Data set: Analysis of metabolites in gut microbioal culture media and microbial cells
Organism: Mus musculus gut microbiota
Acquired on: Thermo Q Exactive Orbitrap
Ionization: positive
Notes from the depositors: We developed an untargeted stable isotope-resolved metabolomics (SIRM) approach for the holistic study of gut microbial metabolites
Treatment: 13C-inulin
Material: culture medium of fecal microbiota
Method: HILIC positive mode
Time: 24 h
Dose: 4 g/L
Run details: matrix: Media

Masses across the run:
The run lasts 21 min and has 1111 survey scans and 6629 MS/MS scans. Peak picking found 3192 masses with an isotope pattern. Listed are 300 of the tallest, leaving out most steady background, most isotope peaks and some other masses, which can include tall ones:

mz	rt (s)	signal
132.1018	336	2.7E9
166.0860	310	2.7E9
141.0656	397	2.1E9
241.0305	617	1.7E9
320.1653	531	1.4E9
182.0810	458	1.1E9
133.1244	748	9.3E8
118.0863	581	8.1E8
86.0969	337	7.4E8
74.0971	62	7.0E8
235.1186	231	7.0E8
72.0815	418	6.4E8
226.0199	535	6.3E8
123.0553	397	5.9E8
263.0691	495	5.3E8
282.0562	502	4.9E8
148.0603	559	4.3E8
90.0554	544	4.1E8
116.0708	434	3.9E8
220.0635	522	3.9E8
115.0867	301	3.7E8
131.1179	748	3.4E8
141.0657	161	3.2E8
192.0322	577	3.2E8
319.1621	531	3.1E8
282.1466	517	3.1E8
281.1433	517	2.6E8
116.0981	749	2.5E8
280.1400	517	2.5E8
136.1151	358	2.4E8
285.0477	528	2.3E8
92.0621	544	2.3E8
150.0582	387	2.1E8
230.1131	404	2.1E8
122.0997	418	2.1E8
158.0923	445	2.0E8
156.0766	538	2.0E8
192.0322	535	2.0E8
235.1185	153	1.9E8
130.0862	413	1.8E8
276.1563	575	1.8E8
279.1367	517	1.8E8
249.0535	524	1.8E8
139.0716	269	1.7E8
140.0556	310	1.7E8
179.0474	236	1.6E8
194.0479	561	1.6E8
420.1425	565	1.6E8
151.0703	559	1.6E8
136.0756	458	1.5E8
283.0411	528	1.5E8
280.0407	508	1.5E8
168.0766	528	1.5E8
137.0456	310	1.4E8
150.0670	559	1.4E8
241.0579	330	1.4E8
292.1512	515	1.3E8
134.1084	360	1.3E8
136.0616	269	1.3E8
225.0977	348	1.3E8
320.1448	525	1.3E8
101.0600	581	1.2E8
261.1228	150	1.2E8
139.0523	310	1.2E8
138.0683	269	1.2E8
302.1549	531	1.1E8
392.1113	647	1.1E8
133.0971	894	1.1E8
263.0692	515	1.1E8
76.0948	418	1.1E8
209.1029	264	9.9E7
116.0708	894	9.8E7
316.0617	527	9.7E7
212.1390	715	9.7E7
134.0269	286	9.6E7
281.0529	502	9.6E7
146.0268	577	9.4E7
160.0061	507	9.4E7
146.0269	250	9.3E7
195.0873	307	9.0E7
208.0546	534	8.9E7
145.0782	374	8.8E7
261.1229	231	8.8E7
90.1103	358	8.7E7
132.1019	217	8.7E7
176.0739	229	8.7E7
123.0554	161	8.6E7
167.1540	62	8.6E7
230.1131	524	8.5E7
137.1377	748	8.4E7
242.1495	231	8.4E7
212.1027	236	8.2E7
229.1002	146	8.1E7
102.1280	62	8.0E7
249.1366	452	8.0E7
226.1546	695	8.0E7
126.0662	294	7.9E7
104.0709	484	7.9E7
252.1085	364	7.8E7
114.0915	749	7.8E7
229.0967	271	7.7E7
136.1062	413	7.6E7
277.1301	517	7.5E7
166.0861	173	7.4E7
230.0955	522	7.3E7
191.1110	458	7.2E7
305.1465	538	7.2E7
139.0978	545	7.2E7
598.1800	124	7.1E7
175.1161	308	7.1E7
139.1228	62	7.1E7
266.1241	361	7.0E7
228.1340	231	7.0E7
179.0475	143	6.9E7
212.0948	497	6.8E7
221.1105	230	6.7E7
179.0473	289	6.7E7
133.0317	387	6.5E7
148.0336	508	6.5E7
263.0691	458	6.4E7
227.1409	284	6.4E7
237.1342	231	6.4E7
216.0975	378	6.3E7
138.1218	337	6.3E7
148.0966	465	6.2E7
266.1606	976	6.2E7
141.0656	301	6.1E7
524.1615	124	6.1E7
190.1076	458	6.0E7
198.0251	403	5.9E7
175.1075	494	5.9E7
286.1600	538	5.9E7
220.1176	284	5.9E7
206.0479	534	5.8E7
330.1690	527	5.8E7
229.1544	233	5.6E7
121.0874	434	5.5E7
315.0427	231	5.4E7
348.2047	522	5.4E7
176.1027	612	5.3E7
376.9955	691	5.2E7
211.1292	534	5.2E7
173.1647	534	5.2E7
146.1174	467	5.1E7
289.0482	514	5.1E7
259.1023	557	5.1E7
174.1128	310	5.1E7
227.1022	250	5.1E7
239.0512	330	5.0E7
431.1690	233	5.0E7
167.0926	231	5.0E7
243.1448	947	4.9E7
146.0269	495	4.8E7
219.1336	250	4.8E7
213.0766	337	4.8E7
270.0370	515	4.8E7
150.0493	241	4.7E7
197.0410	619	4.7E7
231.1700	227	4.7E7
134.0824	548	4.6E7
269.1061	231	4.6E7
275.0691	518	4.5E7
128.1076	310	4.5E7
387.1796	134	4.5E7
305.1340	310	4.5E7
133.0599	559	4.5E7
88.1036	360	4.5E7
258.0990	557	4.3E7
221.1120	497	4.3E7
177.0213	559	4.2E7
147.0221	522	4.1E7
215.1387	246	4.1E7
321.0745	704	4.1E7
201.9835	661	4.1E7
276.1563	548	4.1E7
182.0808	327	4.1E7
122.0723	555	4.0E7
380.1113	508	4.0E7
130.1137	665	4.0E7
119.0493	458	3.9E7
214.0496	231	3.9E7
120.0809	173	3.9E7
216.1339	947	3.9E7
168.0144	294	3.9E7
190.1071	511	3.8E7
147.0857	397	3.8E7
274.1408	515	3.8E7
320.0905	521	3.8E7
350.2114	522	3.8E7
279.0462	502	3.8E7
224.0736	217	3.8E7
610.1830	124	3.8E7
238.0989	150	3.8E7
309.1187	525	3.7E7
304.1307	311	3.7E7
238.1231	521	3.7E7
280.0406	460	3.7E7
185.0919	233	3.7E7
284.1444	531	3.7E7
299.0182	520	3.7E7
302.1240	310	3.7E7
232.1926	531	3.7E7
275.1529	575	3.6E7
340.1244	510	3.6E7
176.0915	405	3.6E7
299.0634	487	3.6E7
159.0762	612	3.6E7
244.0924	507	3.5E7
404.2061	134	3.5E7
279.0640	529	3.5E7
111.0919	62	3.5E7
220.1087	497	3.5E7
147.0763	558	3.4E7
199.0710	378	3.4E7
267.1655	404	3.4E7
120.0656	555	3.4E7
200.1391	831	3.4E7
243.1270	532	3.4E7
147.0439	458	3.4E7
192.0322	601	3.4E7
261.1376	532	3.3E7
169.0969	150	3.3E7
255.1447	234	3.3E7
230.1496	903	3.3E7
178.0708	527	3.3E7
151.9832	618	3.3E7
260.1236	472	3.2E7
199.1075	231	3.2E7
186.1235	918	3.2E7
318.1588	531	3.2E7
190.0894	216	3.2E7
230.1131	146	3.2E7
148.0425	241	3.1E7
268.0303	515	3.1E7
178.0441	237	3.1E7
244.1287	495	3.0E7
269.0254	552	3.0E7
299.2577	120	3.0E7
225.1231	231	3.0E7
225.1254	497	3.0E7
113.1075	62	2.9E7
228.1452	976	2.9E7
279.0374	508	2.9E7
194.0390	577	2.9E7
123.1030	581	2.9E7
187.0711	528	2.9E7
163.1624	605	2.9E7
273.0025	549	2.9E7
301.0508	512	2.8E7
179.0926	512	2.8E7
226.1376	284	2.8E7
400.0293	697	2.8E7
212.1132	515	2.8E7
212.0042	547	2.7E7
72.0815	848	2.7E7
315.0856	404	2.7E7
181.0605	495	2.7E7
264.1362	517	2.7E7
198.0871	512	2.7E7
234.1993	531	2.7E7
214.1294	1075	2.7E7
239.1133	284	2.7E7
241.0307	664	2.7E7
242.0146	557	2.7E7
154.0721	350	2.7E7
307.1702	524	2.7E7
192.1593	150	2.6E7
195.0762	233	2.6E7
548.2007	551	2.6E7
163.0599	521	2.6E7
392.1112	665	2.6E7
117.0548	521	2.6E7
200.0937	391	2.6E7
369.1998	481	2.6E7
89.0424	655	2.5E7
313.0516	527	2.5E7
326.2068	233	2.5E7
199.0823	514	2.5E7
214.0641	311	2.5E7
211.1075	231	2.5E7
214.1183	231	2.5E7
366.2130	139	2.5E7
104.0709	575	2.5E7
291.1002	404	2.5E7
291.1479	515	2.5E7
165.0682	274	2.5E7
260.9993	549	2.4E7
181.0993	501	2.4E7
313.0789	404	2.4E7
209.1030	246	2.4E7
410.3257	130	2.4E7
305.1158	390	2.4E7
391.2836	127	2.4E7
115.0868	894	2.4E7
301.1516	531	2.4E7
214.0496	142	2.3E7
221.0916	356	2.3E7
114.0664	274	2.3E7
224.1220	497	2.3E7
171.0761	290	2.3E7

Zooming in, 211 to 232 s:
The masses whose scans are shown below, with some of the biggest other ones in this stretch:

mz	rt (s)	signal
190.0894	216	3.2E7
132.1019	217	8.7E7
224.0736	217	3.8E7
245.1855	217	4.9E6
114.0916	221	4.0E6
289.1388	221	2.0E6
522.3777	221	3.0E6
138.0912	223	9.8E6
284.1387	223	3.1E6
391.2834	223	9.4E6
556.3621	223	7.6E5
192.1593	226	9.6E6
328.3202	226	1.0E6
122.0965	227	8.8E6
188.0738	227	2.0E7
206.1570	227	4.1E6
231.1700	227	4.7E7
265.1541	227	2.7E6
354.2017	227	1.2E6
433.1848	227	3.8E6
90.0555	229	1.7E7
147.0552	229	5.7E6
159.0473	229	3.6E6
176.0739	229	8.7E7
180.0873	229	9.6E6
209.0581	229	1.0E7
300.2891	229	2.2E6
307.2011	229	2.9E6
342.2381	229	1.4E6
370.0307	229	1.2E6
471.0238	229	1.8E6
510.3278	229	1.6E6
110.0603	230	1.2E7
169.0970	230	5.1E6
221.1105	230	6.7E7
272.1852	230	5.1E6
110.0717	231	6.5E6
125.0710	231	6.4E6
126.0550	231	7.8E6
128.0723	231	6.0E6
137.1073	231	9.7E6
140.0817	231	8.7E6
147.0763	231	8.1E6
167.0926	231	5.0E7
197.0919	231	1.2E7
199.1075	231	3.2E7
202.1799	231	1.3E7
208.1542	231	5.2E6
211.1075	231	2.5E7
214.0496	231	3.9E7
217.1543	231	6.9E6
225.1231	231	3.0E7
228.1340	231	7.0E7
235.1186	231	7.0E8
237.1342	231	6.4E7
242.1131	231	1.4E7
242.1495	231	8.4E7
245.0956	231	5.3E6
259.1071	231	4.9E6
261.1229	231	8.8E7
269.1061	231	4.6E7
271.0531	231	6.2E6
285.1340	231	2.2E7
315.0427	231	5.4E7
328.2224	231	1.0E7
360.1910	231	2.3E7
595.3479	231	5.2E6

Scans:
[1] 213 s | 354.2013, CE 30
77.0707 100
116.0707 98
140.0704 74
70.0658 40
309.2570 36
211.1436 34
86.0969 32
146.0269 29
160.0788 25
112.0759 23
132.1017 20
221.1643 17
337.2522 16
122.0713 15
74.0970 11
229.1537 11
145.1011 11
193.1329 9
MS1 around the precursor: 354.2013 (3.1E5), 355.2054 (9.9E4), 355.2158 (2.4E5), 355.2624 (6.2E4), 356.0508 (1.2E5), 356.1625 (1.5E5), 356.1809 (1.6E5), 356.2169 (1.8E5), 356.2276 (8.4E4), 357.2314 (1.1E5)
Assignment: Ion C17H28N3O5+, likely [M+H]+ of C17H27N3O5; structure open.
Peak formulas, by exact mass:
70.0658 = C4H8N+
74.0970 = C4H12N+
77.0707 = C2H9N2O+
86.0969 = C5H12N+
112.0759 = C6H10NO+
116.0707 = C5H10NO2+
122.0713 = C6H8N3+
132.1017 = C6H14NO2+
140.0704 = C7H10NO2+
145.1011 = C11H13+
193.1329 = C11H17N2O+ (C6H11NO4 lost)
211.1436 = C11H19N2O2+ (C6H9NO3 lost)
221.1643 = C13H21N2O+ (C4H7NO4 lost)

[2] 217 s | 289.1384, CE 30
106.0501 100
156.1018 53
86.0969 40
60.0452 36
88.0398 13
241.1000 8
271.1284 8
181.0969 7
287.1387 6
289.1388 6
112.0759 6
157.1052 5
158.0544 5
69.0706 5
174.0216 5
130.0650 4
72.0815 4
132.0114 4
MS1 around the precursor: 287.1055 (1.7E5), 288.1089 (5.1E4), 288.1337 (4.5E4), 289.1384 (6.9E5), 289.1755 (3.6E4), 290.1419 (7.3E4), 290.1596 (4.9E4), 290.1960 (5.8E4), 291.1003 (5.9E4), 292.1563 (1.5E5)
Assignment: Ion C12H21N2O6+, likely [M+H]+ of C12H20N2O6; structure open.
Peak formulas, by exact mass:
60.0452 = C2H6NO+
69.0706 = C5H9+
72.0815 = C4H10N+
86.0969 = C5H12N+
88.0398 = C3H6NO2+
106.0501 = C3H8NO3+ (C9H13NO3 lost)
112.0759 = C6H10NO+ (C6H11NO5 lost)
130.0650 = C9H8N+
156.1018 = C8H14NO2+ (C4H7NO4 lost)
181.0969 = C9H13N2O2+ (C3H8O4 lost)
271.1284 = C12H19N2O5+ (H2O lost)
289.1388 = C12H21N2O6+ precursor

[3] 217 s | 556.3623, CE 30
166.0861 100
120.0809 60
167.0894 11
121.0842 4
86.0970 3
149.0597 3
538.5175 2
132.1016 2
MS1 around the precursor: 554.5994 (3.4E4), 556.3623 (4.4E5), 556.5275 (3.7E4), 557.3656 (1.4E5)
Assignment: Phe-CA, CC(CCC(=O)NC(Cc1ccccc1)C(=O)O)C1CCC2C3C(O)CC4CC(O)CCC4(C)C3CC(O)C12C or a close isomer (C33H49NO6, [M+H]+). Likely class: Steroids and steroid derivatives.
Peak formulas, by exact mass:
120.0809 = C8H10N+
166.0861 = C9H12NO2+

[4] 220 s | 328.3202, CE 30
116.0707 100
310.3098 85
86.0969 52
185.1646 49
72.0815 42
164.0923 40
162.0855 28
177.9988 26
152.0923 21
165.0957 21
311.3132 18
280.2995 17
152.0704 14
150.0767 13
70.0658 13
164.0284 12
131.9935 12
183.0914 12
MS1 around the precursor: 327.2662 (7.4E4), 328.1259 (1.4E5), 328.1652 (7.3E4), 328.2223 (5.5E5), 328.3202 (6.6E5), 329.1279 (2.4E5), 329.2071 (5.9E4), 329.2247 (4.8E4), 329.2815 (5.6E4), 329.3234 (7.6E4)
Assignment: Ion C20H42NO2+, likely [M+H]+ of C20H41NO2; structure open.
Peak formulas, by exact mass:
70.0658 = C4H8N+
72.0815 = C4H10N+
86.0969 = C5H12N+
116.0707 = C5H10NO2+
280.2995 = C19H38N+ (CH4O2 lost)
310.3098 = C20H40NO+ (H2O lost)

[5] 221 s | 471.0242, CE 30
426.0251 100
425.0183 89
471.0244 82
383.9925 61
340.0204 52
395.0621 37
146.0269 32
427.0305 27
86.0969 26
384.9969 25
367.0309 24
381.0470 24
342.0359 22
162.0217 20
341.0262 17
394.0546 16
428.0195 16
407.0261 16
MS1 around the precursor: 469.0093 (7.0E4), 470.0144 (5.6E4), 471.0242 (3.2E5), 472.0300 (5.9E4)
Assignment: Precursor loses HNCO to 428.0195, CH2O2 to 425.0183. Low-mass fragments fit 86.0969 C5H12N+. Often a marker: 86.0969 (leucine or isoleucine immonium); isomers are possible. No formula scored well. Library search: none.

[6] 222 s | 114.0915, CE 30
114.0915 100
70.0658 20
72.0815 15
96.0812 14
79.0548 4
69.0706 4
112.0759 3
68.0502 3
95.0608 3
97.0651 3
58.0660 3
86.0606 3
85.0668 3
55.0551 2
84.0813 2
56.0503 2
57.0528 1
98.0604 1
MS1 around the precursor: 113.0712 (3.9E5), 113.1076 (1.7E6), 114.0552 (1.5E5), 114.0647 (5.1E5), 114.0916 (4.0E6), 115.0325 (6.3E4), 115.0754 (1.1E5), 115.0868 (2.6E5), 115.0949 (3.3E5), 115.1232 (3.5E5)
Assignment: The ion is C6H12NO+. May be an in-source fragment.
Peak formulas, by exact mass:
55.0551 = C4H7+ (C2H5NO lost)
56.0503 = C3H6N+ (C3H6O lost)
58.0660 = C3H8N+ (C3H4O lost)
68.0502 = C4H6N+ (C2H6O lost)
69.0706 = C5H9+ (CH3NO lost)
70.0658 = C4H8N+ (C2H4O lost)
72.0815 = C4H10N+ (C2H2O lost)
79.0548 = C6H7+ (H2O + NH3 lost)
84.0813 = C5H10N+ (CH2O lost)
86.0606 = C4H8NO+ (C2H4 lost)
96.0812 = C6H10N+ (H2O lost)
97.0651 = C6H9O+ (NH3 lost)
98.0604 = C5H8NO+ (CH4 lost)
114.0915 = C6H12NO+ precursor

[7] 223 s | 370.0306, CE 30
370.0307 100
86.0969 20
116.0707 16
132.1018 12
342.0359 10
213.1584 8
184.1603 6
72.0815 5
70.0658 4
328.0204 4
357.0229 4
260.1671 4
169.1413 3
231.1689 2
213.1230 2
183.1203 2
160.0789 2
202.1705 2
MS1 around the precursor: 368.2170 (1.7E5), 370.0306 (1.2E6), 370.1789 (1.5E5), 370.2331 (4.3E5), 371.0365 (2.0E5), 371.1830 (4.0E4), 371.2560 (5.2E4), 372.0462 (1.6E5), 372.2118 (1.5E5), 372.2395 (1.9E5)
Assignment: Precursor loses CO to 342.0359, C2H2O to 328.0204. Low-mass fragments fit 132.1018 C6H14NO2+, 116.0707 C5H10NO2+, 86.0969 C5H12N+, 72.0815 C4H10N+, 70.0658 C4H8N+. Often a marker: 86.0969 (leucine or isoleucine immonium), 70.0658 (proline immonium); isomers are possible. No formula scored well. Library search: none.

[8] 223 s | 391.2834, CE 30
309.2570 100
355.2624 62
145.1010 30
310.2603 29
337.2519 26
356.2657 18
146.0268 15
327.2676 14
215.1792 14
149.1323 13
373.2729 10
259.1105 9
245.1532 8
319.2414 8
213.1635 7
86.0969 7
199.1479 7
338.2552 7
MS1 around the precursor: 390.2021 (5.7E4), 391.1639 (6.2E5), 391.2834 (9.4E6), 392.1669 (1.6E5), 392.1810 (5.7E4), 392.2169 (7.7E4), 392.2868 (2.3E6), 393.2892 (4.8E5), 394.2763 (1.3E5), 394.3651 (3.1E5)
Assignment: Neutral formula C24H38O4 ([M+H]+); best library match 12-Ketolithocholic acid, SMILES C1C(=O)C2(C)C(C(C)CCC(=O)O)CCC2C2CCC3CC(O)CCC3(C)C12.
Peak formulas, by exact mass:
145.1010 = C11H13+
149.1323 = C11H17+
199.1479 = C15H19+ (C9H20O4 lost)
213.1635 = C16H21+ (C8H18O4 lost)
215.1792 = C16H23+ (C8H16O4 lost)
245.1532 = C16H21O2+ (C8H18O2 lost)
309.2570 = C23H33+
319.2414 = C24H31+
327.2676 = C23H35O+ (CH2O2 + H2O lost)
337.2519 = C24H33O+ (3 H2O lost)
355.2624 = C24H35O2+ (2 H2O lost)
373.2729 = C24H37O3+ (H2O lost)

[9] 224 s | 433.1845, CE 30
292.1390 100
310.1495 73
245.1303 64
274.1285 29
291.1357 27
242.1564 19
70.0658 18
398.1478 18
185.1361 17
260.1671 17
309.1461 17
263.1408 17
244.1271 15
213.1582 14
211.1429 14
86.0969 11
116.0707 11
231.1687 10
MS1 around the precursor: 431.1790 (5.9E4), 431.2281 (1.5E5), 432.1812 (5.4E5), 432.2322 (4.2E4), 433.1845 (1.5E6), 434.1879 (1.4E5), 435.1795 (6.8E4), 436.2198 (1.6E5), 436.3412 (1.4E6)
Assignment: Precursor loses H2O + NH3 to 398.1478. Low-mass fragments fit 116.0707 C5H10NO2+, 86.0969 C5H12N+, 70.0658 C4H8N+. Often a marker: 70.0658 (proline immonium); isomers are possible. No formula scored well. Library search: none.

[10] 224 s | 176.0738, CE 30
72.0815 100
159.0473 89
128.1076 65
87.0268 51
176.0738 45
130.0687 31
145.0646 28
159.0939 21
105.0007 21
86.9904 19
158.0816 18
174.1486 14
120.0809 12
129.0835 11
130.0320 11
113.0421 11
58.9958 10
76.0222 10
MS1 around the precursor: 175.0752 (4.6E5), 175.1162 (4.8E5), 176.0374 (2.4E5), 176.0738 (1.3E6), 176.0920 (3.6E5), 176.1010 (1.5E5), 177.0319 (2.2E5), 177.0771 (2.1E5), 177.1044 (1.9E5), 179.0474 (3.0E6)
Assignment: Ion C7H14NO2S+, likely [M+H]+ of C7H13NO2S; structure open. Likely class: Carboxylic acids and derivatives.
Peak formulas, by exact mass:
58.9958 = C2H3S+ (C5H11NO2 lost)
72.0815 = C4H10N+ (C3H4O2S lost)
76.0222 = C2H6NS+ (C5H8O2 lost)
86.9904 = C3H3OS+ (C4H11NO lost)
87.0268 = C4H7S+ (C3H7NO2 lost)
105.0007 = C3H5O2S+ (C4H9N lost)
113.0421 = C6H9S+ (CH5NO2 lost)
128.1076 = C7H14NO+ (OS lost)
130.0320 = C5H8NOS+ (C2H6O lost)
130.0687 = C6H12NS+ (CH2O2 lost)
159.0473 = C7H11O2S+ (NH3 lost)
176.0738 = C7H14NO2S+ precursor

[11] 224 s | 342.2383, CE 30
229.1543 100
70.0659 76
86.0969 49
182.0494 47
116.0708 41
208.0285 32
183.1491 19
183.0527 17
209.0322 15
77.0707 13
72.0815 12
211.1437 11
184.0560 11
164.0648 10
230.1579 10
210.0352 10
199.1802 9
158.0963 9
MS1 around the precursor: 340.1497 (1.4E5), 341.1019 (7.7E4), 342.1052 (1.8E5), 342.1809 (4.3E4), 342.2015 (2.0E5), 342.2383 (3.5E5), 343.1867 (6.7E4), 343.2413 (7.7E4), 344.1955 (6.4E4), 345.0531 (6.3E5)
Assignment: [M+H]+ of C17H31N3O4; a weak lead is diprotin A, CCC(C)C(N)C(=O)N1CCCC1C(=O)NC(C(=O)O)C(C)CC or something close to it. Likely class: Carboxylic acids and derivatives. The spectrum may be mixed.
Peak formulas, by exact mass:
70.0659 = C4H8N+
72.0815 = C4H10N+
77.0707 = C2H9N2O+
86.0969 = C5H12N+
116.0708 = C5H10NO2+
158.0963 = C11H12N+
183.1491 = C10H19N2O+ (C7H13NO3 lost)
199.1802 = C11H23N2O+ (C6H9NO3 lost)
211.1437 = C11H19N2O2+ (C6H13NO2 lost)
229.1543 = C11H21N2O3+ (C6H11NO lost)
Structure candidates for C17H31N3O4 [M+H]+, most likely first:
diprotin A, CCC(C)C(N)C(=O)N1CCCC1C(=O)NC(C(=O)O)C(C)CC, p=0.20
Ile-Pro-Leu, CCC(C)C(N)C(=O)N1CCCC1C(=O)NC(CC(C)C)C(=O)O, p=0.09
Leu-Pro-Ile, CCC(C)C(NC(=O)C1CCCN1C(=O)C(N)CC(C)C)C(=O)O, p=0.05
Ile-Ile-Pro, CCC(C)C(N)C(=O)NC(C(=O)N1CCCC1C(=O)O)C(C)CC, p=0.05
other, p=0.61

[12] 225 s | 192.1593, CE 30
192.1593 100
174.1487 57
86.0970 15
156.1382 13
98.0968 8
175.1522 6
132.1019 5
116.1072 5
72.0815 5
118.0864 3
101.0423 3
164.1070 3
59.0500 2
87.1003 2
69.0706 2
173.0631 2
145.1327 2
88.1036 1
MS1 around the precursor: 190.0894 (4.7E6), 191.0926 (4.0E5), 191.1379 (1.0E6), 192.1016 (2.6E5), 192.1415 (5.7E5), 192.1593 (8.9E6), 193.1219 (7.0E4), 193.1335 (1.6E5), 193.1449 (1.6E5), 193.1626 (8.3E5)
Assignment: Ion C9H22NO3+, likely [M+H]+ of C9H21NO3; structure open.
Peak formulas, by exact mass:
72.0815 = C4H10N+ (C5H12O3 lost)
86.0970 = C5H12N+ (C4H10O3 lost)
98.0968 = C6H12N+
116.1072 = C6H14NO+ (C3H8O2 lost)
118.0864 = C5H12NO2+ (C4H10O lost)
132.1019 = C6H14NO2+ (C3H8O lost)
156.1382 = C9H18NO+ (2 H2O lost)
174.1487 = C9H20NO2+ (H2O lost)
192.1593 = C9H22NO3+ precursor
Structure candidates for C9H21NO3 [M+H]+, most likely first:
Triisopropanolamine, CC(O)CN(CC(C)O)CC(C)O, p=0.12
other, p=0.88

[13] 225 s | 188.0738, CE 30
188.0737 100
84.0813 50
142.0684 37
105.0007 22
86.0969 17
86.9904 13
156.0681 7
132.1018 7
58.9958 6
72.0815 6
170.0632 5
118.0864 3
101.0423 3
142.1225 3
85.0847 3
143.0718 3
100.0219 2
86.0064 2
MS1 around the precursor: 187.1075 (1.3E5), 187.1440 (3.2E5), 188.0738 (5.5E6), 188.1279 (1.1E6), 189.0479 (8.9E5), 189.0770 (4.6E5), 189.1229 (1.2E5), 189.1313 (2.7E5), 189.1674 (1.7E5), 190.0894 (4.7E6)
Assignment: Ion C8H14NO2S+, likely [M+H]+ of C8H13NO2S; structure open.
Peak formulas, by exact mass:
58.9958 = C2H3S+ (C6H11NO2 lost)
72.0815 = C4H10N+ (C4H4O2S lost)
84.0813 = C5H10N+ (C3H4O2S lost)
86.0064 = C3H4NS+ (C5H10O2 lost)
86.0969 = C5H12N+ (C3H2O2S lost)
86.9904 = C3H3OS+ (C5H11NO lost)
100.0219 = C4H6NS+ (C4H8O2 lost)
101.0423 = C5H9S+ (C3H5NO2 lost)
105.0007 = C3H5O2S+ (C5H9N lost)
118.0864 = C5H12NO2+ (C3H2S lost)
142.0684 = C7H12NS+ (CH2O2 lost)
170.0632 = C8H12NOS+ (H2O lost)
188.0737 = C8H14NO2S+ precursor

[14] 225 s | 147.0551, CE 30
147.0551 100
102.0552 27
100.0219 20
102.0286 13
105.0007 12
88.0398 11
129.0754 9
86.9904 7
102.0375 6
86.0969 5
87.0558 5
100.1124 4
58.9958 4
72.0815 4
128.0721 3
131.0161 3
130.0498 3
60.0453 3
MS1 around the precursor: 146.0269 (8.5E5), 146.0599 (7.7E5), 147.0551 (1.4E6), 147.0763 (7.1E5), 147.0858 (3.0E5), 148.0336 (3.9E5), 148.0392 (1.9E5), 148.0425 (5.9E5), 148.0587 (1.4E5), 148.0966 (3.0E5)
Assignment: Low-mass fragments fit 72.0815 C4H10N+. No formula scored well. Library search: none.

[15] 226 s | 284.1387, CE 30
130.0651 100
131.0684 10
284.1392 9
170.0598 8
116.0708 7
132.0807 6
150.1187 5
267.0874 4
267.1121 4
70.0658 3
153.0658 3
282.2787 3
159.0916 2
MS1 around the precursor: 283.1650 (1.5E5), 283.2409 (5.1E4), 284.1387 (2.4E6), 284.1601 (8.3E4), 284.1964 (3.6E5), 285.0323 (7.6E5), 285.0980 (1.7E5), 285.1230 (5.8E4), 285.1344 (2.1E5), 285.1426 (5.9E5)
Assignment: cyclo(L-Trp-L-Pro), C16H17N3O2, [M+H]+, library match (level 2). SMILES O=C1NC(Cc2c[nH]c3ccccc23)C(=O)N2CCCC12. Belongs to Organic acids and derivatives > Carboxylic acids and derivatives.
Peak formulas, by exact mass:
130.0651 = C9H8N+ indolylmethyl (quinolinium)
132.0807 = C9H10N+ (*Cc1c[nH]c2ccccc12)
153.0658 = C7H9N2O2+ (*C1NC(=O)C2CCCN2C1=O)
159.0916 = C10H11N2+ tryptophan immonium
170.0598 = C11H8NO+ (C5H10N2O lost)
284.1392 = C16H18N3O2+ precursor

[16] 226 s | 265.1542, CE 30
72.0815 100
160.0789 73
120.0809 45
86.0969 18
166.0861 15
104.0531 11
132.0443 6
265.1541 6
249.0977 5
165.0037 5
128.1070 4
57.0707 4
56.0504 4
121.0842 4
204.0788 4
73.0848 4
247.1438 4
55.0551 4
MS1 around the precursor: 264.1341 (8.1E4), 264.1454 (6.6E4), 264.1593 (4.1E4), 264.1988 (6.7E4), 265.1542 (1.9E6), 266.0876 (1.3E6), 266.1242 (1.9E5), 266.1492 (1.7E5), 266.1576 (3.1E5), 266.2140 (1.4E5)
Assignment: [M+H]+ of C14H20N2O3; a weak lead is Valylphenylalanine, CC(C)C(N)C(=O)NC(Cc1ccccc1)C(=O)O or something close to it. Likely class: Carboxylic acids and derivatives.
Peak formulas, by exact mass:
56.0504 = C3H6N+
57.0707 = C4H9+
72.0815 = C4H10N+ (C10H11NO3 lost)
86.0969 = C5H12N+ (C9H9NO3 lost)
120.0809 = C8H10N+ (C6H11NO3 lost)
128.1070 = C7H14NO+ (C7H7NO2 lost)
132.0443 = C8H6NO+ (C6H15NO2 lost)
166.0861 = C9H12NO2+ (C5H9NO lost)
265.1541 = C14H21N2O3+ precursor
Structure candidates for C14H20N2O3 [M+H]+, most likely first:
Valylphenylalanine, CC(C)C(N)C(=O)NC(Cc1ccccc1)C(=O)O, p=0.43
other, p=0.57

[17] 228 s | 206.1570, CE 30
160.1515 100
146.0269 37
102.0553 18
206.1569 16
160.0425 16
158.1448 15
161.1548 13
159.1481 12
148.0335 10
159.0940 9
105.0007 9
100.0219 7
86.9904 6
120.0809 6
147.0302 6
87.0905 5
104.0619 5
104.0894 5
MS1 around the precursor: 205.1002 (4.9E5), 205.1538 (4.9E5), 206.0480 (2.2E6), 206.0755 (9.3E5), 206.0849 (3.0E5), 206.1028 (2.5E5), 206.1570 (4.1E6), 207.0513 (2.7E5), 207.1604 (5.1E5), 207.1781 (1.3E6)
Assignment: Precursor loses CH2O2 to 160.1515. No formula scored well. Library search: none.

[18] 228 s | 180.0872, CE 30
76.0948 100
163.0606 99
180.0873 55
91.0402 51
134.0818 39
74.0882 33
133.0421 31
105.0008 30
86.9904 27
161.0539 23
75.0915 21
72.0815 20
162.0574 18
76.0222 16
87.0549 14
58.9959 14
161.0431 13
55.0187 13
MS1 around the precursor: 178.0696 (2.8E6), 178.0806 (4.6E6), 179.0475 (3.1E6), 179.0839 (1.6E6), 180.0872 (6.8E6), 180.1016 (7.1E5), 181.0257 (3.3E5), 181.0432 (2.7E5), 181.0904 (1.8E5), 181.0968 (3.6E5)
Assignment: Tentative composition C6H14NO5+. Some main peaks are unassigned, so the spectrum may be mixed.

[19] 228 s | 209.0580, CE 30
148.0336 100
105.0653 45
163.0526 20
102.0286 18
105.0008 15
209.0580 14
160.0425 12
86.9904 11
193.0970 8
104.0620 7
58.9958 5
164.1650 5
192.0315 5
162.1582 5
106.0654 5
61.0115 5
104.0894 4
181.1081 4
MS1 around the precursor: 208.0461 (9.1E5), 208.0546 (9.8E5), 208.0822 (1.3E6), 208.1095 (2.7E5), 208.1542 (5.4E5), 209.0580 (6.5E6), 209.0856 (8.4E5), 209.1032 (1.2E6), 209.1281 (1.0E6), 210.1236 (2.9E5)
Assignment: Precursor loses CH2O2 to 163.0526. Low-mass fragments fit 105.0653 C3H9N2O2+. No formula scored well. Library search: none.

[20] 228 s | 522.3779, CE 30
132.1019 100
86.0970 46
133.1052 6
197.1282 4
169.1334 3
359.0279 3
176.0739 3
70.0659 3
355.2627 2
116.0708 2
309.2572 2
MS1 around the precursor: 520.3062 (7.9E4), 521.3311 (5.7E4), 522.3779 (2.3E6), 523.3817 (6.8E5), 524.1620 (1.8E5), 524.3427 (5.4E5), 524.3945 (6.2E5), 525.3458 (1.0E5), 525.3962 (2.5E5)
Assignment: Tentative composition C30H52NO6+.
Peak formulas, by exact mass:
86.0970 = C5H12N+
132.1019 = C6H14NO2+
Structure candidates for C30H51NO6 [M+H]+, most likely first:
CCC(C)C(NC1CCC2(C)C(C1)CC(O)C1C2CC(O)C2(C)C(C(C)CCC(=O)O)CCC12)C(=O)O, p=0.10
CC(C)CC(NC1CCC2(C)C(C1)CC(O)C1C2CC(O)C2(C)C(C(C)CCC(=O)O)CCC12)C(=O)O, p=0.04
CC(C)CC(NC(=O)CCC(C)C1CCC2C3C(O)C(O)C4CC(O)CCC4(C)C3CCC12C)C(=O)O (in silico), p=0.03
other, p=0.83

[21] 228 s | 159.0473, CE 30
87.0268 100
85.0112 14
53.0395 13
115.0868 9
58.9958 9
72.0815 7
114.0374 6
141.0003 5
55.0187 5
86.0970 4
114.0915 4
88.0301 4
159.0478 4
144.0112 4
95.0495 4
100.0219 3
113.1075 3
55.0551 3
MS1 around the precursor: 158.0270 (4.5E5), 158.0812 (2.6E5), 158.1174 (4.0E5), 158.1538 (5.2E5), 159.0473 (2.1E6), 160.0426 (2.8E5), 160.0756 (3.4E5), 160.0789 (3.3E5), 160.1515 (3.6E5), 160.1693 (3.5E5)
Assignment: Appears at about the same time as scan 10, and the two masses fit one molecule, C7H13NO2S, as [M+H]+ there and [M+H-NH3]+ here. So this ion is probably C7H11O2S+.
Peak formulas, by exact mass:
53.0395 = C4H5+ (C3H6O2S lost)
55.0187 = C3H3O+ (C4H8OS lost)
58.9958 = C2H3S+ (C5H8O2 lost)
85.0112 = C4H5S+ (C3H6O2 lost)
87.0268 = C4H7S+ (C3H4O2 lost)
159.0478 = C7H11O2S+ precursor
Structure candidates for C7H10O2S [M+H]+, most likely first:
4-sulfanylidenebutyl prop-2-enoate, C=CC(=O)OCCCC=S, p=0.10
2-(thiiran-2-yl)ethyl prop-2-enoate, C=CC(=O)OCCC1CS1, p=0.06
other, p=0.84

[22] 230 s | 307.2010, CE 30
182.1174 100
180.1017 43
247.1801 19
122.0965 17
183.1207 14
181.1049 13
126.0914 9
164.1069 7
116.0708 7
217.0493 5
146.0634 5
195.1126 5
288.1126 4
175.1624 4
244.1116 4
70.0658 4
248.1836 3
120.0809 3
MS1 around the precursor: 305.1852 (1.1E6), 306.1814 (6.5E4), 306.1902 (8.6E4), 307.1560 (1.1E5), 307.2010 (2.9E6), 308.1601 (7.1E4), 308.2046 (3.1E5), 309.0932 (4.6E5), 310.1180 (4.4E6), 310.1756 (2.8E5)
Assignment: Ion C17H27N2O3+, likely [M+H]+ of C17H26N2O3; structure open. This scan alone may not settle the call.
Peak formulas, by exact mass:
116.0708 = C5H10NO2+ (C12H17NO lost)
122.0965 = C8H12N+ (C9H15NO3 lost)
126.0914 = C7H12NO+ (C10H15NO2 lost)
164.1069 = C10H14NO+ (C7H13NO2 lost)
180.1017 = C10H14NO2+ (C7H13NO lost)
182.1174 = C10H16NO2+ (C7H11NO lost)
195.1126 = C10H15N2O2+ (C7H12O lost)
247.1801 = C15H23N2O+ (C2H4O2 lost)

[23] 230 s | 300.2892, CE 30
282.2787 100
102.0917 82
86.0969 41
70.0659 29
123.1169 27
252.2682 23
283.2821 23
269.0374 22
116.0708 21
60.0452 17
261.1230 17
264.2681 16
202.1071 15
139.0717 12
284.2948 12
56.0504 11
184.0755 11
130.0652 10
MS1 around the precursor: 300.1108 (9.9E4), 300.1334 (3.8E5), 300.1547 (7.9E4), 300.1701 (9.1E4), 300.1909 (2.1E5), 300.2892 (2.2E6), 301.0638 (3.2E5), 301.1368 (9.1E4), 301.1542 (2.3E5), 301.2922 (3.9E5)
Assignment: The ion is C18H38NO2+.
Peak formulas, by exact mass:
56.0504 = C3H6N+
60.0452 = C2H6NO+
70.0659 = C4H8N+
86.0969 = C5H12N+
102.0917 = C5H12NO+ (C13H26O lost)
116.0708 = C5H10NO2+ (C13H28 lost)
123.1169 = C9H15+
252.2682 = C17H34N+ (CH4O2 lost)
264.2681 = C18H34N+ (2 H2O lost)
282.2787 = C18H36NO+ (H2O lost)

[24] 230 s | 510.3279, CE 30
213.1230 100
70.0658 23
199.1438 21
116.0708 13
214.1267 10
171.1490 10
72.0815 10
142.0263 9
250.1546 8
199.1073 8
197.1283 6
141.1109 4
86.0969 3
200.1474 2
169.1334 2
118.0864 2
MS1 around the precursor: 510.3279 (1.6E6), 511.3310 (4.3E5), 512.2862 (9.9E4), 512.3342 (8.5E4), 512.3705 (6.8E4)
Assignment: [M+H]+ of C25H43N5O6; a weak lead is CC(C)C(N)C(=O)NC(C(=O)NC(C(=O)N1CCCC1C(=O)N1CCCC1C(=O)O)C(C)C)C(C)C or something close to it. Likely class: Polypeptides.
Peak formulas, by exact mass:
70.0658 = C4H8N+
72.0815 = C4H10N+
116.0708 = C5H10NO2+
171.1490 = C9H19N2O+
197.1283 = C10H17N2O2+
199.1073 = C9H15N2O3+
199.1438 = C10H19N2O2+
213.1230 = C10H17N2O3+
250.1546 = C13H20N3O2+
Structure candidates for C25H43N5O6 [M+H]+, most likely first:
CC(C)C(N)C(=O)NC(C(=O)NC(C(=O)N1CCCC1C(=O)N1CCCC1C(=O)O)C(C)C)C(C)C, p=0.38
other, p=0.62

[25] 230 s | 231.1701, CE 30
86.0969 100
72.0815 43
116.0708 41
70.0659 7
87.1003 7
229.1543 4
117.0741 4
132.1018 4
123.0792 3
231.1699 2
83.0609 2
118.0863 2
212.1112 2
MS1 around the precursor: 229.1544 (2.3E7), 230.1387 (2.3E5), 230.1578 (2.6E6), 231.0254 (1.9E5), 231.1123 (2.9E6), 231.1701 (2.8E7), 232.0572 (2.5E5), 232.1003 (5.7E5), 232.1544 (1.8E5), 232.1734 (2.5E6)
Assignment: Ion C11H23N2O3+, likely [M+H]+ of C11H22N2O3; structure open. Likely class: Carboxylic acids and derivatives.
Peak formulas, by exact mass:
70.0659 = C4H8N+ (C7H15NO3 lost)
72.0815 = C4H10N+ (C7H13NO3 lost)
86.0969 = C5H12N+ (C6H11NO3 lost)
116.0708 = C5H10NO2+ (C6H13NO lost)
231.1699 = C11H23N2O3+ precursor

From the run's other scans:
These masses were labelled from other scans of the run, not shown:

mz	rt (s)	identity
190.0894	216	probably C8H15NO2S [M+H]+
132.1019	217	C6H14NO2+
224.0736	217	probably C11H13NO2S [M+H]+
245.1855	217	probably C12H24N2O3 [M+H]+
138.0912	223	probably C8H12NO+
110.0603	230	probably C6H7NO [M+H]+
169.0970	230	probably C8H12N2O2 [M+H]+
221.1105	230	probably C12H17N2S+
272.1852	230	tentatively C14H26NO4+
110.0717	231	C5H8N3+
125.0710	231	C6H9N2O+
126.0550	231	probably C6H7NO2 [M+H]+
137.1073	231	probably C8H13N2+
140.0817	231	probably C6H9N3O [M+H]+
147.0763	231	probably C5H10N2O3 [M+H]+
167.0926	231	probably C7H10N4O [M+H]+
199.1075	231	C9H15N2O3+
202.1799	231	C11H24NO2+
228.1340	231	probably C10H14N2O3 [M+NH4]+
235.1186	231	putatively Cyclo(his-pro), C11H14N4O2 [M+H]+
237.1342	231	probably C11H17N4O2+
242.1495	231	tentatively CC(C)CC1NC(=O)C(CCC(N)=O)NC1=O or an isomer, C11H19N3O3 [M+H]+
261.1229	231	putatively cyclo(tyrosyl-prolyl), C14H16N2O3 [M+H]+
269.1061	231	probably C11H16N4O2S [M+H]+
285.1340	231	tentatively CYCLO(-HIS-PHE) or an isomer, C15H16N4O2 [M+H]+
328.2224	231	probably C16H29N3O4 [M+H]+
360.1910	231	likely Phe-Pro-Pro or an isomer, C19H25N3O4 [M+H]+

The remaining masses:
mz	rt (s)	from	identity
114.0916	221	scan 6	C6H12NO+
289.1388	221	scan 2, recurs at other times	probably C12H20N2O6 [M+H]+ (perhaps background, or a peak's tail)
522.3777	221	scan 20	tentatively C30H52NO6+
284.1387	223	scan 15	putatively cyclo(L-Trp-L-Pro), C16H17N3O2 [M+H]+
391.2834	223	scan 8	putatively 12-Ketolithocholic acid, C24H38O4 [M+H]+
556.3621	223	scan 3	Phe-CA or an isomer, C33H49NO6 [M+H]+
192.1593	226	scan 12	probably C9H21NO3 [M+H]+
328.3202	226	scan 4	probably C20H41NO2 [M+H]+
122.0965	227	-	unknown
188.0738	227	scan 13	probably C8H13NO2S [M+H]+
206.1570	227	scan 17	unknown
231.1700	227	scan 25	probably C11H22N2O3 [M+H]+
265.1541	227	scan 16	tentatively Valylphenylalanine or an isomer, C14H20N2O3 [M+H]+
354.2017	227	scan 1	probably C17H27N3O5 [M+H]+
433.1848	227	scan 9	unknown
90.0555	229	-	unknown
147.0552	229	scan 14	unknown
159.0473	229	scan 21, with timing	probably [M+H-NH3]+ of the molecule that gives 176.0739 (C7H13NO2S)
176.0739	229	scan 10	probably C7H13NO2S [M+H]+
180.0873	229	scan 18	tentatively C6H14NO5+ (the spectrum may be mixed)
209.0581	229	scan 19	unknown
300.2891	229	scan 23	C18H38NO2+
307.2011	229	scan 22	probably C17H26N2O3 [M+H]+
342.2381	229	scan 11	tentatively diprotin A or an isomer, C17H31N3O4 [M+H]+ (the spectrum may be mixed)
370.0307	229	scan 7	unknown
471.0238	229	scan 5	unknown
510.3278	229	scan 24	tentatively CC(C)C(N)C(=O)NC(C(=O)NC(C(=O)N1CCCC1C(=O)N1CCCC1C(=O)O)C(C)C)C(C)C or an isomer, C25H43N5O6 [M+H]+
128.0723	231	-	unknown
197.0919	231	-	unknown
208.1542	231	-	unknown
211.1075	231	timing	probably [M+H]+ of the molecule that gives 228.1340 (C10H14N2O3)
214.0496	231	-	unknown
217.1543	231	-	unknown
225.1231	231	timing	probably [M+H-NH3]+ of the molecule that gives 242.1495 (tentatively CC(C)CC1NC(=O)C(CCC(N)=O)NC1=O or an isomer)
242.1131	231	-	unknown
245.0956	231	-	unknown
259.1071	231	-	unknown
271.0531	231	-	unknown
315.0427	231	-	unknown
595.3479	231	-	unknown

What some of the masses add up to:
- At 229 s, 2 masses probably come from one molecule, C7H13NO2S: 176.0739 [M+H]+ and 159.0473 [M+H-NH3]+.
- At 231 s, 2 masses probably come from one molecule, tentatively CC(C)CC1NC(=O)C(CCC(N)=O)NC1=O or an isomer (C11H19N3O3): 242.1495 [M+H]+ and 225.1231 [M+H-NH3]+.
- At 231 s, 2 masses probably come from one molecule, C10H14N2O3: 228.1340 [M+NH4]+ and 211.1075 [M+H]+.